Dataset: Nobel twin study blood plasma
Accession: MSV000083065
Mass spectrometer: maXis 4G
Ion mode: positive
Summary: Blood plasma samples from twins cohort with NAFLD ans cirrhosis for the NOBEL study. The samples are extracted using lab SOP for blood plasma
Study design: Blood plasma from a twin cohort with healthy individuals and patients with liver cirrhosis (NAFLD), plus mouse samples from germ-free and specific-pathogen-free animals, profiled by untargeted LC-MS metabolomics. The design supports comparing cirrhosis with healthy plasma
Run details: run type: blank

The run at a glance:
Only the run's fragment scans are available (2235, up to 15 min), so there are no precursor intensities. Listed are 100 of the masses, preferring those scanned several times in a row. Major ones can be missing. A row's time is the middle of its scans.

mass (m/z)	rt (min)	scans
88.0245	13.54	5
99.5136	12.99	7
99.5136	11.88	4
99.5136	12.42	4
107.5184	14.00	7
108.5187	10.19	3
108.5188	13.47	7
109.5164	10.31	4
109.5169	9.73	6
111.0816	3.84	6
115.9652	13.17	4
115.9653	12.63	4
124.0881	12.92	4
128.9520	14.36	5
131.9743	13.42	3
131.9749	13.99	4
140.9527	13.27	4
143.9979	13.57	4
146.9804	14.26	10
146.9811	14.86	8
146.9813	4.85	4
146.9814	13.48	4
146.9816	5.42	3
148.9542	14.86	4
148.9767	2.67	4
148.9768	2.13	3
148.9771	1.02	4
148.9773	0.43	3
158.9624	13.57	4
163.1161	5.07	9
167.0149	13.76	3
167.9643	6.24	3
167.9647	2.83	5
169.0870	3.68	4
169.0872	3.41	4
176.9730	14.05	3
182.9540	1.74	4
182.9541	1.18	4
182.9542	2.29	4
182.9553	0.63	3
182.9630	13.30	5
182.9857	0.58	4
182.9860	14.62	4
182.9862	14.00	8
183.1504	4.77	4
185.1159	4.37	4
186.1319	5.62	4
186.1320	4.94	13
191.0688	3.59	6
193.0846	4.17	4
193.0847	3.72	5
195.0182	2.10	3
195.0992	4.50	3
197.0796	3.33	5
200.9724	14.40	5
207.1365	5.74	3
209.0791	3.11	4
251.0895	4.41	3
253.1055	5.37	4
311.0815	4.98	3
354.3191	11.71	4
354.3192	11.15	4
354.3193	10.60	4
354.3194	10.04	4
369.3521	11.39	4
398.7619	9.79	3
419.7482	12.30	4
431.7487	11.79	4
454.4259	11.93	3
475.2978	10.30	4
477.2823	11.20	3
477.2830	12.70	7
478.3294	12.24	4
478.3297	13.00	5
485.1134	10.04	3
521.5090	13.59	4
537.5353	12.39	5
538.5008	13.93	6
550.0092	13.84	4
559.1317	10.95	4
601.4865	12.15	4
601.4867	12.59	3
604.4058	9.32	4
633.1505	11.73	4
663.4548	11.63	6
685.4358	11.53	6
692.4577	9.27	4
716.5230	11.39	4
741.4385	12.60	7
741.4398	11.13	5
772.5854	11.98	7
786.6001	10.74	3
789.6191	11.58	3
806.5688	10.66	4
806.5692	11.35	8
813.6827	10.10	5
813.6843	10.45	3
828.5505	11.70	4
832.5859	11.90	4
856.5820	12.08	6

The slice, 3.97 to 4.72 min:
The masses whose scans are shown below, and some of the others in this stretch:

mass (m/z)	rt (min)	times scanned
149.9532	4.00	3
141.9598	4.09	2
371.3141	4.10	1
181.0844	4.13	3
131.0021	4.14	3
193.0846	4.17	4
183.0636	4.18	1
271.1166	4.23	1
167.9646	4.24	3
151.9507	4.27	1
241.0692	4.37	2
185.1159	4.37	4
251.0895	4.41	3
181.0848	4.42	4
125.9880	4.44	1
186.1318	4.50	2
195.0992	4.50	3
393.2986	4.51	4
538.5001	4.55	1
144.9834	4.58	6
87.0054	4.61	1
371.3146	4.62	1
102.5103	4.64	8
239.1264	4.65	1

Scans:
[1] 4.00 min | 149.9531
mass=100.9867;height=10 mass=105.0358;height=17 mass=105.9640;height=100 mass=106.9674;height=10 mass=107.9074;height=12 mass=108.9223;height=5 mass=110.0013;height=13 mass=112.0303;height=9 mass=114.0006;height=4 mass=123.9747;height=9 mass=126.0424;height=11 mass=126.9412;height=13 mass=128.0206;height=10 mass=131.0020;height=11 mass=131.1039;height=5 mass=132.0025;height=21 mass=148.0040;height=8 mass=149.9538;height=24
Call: Likely inorganic or metal-containing ion. This scan alone may not settle the call. Estimated probability 0.78.

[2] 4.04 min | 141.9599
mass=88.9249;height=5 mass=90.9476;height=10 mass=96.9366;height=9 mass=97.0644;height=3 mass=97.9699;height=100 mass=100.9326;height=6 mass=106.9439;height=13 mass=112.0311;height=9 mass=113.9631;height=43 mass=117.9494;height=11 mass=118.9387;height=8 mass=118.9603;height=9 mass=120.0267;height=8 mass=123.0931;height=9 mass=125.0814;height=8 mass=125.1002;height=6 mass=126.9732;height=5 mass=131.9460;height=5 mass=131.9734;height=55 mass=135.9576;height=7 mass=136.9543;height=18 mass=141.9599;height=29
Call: Likely inorganic or metal-containing ion. Estimated probability 0.80.

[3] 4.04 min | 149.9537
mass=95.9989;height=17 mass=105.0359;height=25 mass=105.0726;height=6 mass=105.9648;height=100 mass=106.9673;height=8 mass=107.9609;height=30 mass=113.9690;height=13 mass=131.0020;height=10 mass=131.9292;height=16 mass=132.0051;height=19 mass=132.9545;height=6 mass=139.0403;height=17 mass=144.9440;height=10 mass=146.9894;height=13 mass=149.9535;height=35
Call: Likely inorganic or metal-containing ion. This scan alone may not settle the call. Estimated probability 0.63.

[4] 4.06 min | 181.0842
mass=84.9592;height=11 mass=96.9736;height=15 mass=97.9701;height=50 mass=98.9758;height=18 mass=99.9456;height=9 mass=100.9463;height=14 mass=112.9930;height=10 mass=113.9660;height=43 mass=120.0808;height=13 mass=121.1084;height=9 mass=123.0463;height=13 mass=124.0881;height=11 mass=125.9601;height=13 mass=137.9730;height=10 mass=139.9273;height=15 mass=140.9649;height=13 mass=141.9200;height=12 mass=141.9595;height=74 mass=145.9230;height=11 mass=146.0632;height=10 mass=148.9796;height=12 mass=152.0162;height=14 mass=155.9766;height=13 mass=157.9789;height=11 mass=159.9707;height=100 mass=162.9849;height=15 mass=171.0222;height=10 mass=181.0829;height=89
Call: Likely inorganic or metal-containing ion. This scan alone may not settle the call. Estimated probability 0.77.

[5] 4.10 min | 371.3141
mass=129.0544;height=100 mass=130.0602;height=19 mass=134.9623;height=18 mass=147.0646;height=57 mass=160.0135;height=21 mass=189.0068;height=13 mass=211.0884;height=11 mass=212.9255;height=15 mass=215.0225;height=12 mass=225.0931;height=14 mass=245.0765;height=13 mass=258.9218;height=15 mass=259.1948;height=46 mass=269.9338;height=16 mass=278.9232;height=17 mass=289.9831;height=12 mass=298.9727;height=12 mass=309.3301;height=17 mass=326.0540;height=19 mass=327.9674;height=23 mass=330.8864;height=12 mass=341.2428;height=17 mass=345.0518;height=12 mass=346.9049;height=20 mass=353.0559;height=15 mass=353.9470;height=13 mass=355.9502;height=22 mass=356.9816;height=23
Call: Tentative composition C22H43O4+. This scan alone may not settle the call. Some main peaks are unassigned, so the spectrum may be mixed.

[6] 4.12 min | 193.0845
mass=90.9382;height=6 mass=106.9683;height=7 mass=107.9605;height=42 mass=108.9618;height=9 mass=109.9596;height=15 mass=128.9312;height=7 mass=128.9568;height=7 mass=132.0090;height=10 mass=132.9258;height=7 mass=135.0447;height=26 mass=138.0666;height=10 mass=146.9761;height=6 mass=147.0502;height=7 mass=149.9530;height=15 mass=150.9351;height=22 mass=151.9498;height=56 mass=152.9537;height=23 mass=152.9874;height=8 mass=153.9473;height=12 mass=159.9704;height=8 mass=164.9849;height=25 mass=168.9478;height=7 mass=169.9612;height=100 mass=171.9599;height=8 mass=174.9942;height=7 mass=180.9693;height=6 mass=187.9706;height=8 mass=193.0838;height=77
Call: Likely inorganic or metal-containing ion. This scan alone may not settle the call. Estimated probability 0.78.

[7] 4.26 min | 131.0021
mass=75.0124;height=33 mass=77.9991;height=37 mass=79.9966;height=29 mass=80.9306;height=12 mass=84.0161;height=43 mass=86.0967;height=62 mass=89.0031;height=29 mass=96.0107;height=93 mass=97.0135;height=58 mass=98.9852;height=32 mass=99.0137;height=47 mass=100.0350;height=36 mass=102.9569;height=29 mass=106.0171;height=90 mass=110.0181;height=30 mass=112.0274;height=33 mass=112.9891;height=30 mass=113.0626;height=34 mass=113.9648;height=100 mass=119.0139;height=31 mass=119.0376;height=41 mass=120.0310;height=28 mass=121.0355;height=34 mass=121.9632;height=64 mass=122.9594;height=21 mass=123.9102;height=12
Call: Precursor loses H2S to 97.0135.

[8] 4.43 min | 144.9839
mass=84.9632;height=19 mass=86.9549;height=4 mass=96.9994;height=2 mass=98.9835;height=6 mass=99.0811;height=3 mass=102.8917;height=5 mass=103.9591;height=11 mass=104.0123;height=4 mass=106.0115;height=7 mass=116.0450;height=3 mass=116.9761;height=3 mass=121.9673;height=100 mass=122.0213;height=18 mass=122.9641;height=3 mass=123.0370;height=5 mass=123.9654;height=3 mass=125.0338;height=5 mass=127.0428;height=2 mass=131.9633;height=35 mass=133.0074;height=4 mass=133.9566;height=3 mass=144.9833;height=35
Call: Likely inorganic or metal-containing ion. This scan alone may not settle the call. Estimated probability 0.78.

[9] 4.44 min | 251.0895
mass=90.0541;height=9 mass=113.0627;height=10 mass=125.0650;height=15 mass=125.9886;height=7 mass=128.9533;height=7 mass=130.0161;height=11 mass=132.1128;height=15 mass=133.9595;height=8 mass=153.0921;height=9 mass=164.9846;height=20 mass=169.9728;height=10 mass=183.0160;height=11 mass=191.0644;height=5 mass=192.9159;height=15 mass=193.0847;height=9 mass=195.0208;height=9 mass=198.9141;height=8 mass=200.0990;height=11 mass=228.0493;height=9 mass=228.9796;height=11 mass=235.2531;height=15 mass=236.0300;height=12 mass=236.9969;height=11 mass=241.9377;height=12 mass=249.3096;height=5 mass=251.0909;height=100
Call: Unassigned.

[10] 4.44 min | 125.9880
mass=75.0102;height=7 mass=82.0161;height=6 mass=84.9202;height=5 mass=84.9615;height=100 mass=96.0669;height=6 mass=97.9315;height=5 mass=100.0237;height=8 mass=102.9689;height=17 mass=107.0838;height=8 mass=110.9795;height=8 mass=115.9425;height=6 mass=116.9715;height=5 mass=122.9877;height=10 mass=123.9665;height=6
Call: Likely inorganic or metal-containing ion. Estimated probability 0.80.

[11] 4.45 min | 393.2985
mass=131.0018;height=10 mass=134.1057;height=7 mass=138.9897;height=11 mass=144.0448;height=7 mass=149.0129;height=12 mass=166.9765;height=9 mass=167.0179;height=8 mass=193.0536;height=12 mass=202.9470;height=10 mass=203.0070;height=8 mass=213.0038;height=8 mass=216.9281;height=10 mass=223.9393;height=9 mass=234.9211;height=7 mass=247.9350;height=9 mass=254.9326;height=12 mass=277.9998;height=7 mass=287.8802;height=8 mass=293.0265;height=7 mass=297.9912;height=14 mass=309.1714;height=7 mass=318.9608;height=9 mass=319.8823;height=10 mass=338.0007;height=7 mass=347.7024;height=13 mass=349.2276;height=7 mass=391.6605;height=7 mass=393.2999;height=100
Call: Tentative composition C22H42NaO4+. This ion alone may not settle the call. Some main peaks are unassigned, so the spectrum may be mixed.

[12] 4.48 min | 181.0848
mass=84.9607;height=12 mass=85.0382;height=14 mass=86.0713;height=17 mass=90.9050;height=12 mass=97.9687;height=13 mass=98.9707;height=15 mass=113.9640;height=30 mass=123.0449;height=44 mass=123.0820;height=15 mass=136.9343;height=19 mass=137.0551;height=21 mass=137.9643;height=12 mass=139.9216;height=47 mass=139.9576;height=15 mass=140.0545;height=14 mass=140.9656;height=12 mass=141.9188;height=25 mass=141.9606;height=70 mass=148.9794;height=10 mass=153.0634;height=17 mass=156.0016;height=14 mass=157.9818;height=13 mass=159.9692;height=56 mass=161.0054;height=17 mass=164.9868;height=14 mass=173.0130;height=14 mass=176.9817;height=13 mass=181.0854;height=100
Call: Composition C10H13O3+; not identified further. This scan alone may not settle the call. Some main peaks are unassigned, so the spectrum may be mixed.

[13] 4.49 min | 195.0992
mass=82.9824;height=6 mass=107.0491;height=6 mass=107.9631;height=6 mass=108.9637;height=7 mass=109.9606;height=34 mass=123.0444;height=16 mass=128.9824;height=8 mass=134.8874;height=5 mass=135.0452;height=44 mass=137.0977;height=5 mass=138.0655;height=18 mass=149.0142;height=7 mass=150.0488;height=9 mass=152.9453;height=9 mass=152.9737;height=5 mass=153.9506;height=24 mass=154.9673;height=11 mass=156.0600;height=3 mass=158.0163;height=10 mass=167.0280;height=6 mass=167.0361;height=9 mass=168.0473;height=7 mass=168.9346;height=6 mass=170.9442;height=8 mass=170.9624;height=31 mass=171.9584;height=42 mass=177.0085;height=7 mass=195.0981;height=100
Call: No annotation.

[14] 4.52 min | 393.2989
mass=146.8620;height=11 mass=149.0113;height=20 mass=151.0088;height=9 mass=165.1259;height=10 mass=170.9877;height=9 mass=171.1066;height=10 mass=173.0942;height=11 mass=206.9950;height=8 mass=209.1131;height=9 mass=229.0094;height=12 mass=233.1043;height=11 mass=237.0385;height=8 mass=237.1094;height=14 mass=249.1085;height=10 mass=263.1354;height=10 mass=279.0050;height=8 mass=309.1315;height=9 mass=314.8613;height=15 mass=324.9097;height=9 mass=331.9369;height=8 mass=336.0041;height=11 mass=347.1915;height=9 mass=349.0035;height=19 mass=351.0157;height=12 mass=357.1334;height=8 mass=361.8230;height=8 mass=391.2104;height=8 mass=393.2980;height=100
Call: Tentative composition C22H42NaO4+. This ion alone may not settle the call.

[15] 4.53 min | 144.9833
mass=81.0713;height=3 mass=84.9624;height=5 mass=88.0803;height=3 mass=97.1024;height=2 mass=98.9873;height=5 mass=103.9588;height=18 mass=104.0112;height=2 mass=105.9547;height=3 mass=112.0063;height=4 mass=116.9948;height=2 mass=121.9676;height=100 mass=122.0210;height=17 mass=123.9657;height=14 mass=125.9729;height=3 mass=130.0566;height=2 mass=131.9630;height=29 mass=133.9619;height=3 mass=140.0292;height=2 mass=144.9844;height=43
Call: Reads as chromium adduct ion (CrC2H7NO3+). Estimated probability 0.86.

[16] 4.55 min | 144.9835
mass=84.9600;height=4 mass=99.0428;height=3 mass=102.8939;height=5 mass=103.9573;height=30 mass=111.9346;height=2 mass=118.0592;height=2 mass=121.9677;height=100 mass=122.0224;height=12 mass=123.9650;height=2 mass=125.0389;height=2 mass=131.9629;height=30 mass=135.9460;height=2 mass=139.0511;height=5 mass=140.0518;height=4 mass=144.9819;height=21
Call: Reads as chromium adduct ion (CrC2H7NO3+). Estimated probability 0.86.

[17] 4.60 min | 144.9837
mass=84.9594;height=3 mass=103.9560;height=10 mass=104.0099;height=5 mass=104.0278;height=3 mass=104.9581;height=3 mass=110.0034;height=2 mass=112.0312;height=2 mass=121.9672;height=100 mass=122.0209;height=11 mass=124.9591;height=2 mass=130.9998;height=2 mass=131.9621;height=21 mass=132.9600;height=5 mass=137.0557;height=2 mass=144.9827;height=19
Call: Reads as chromium adduct ion (CrC2H7NO3+). Estimated probability 0.86.

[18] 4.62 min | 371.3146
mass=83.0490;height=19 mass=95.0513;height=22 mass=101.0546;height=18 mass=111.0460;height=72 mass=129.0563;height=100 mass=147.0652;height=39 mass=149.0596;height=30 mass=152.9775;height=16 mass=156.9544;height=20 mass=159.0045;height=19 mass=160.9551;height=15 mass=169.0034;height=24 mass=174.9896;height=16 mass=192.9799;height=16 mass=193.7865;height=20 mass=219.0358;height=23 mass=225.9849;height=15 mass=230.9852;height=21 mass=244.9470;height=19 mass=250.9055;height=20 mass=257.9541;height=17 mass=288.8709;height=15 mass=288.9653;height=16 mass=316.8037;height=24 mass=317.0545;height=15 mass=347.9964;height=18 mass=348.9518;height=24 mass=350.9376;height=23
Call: Tentative composition C22H43O4+. This scan alone may not settle the call. Some main peaks are unassigned, so the spectrum may be mixed.

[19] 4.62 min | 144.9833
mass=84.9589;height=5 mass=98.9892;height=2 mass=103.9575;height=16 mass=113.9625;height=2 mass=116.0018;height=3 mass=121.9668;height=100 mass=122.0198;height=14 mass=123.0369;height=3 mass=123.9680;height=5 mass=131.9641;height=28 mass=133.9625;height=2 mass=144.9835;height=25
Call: Reads as chromium adduct ion (CrC2H7NO3+). This scan alone may not settle the call. Estimated probability 0.84.

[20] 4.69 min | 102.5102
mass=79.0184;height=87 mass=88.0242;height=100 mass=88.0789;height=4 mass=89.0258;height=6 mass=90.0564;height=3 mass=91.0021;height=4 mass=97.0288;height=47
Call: No annotation.

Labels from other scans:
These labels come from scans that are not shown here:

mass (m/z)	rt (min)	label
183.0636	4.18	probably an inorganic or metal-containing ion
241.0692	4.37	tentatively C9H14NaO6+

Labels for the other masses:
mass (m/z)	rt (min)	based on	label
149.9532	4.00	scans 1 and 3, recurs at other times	probably an inorganic or metal-containing ion (perhaps background, or a peak's tail)
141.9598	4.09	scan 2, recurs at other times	probably an inorganic or metal-containing ion (perhaps background, or a peak's tail)
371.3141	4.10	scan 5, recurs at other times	tentatively C22H43O4+ (the spectrum may be mixed) (perhaps background, or a peak's tail)
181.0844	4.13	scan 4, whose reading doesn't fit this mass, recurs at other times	unknown (perhaps background, or a peak's tail)
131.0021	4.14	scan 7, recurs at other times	unknown (perhaps background, or a peak's tail)
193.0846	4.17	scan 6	probably an inorganic or metal-containing ion
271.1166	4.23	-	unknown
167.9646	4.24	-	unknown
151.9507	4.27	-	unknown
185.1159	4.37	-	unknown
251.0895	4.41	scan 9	unknown
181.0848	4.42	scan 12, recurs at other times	probably C10H13O3+ (the spectrum may be mixed) (perhaps background, or a peak's tail)
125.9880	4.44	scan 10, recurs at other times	probably an inorganic or metal-containing ion (perhaps background, or a peak's tail)
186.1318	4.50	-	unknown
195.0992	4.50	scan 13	unknown
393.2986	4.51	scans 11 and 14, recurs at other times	tentatively C22H42NaO4+ (the spectrum may be mixed) (perhaps background, or a peak's tail)
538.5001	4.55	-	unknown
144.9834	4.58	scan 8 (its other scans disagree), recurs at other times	probably an inorganic or metal-containing ion (perhaps background, or a peak's tail)
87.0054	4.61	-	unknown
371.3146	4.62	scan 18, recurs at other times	tentatively C22H43O4+ (the spectrum may be mixed) (perhaps background, or a peak's tail)
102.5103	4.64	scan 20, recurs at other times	unknown (perhaps background, or a peak's tail)
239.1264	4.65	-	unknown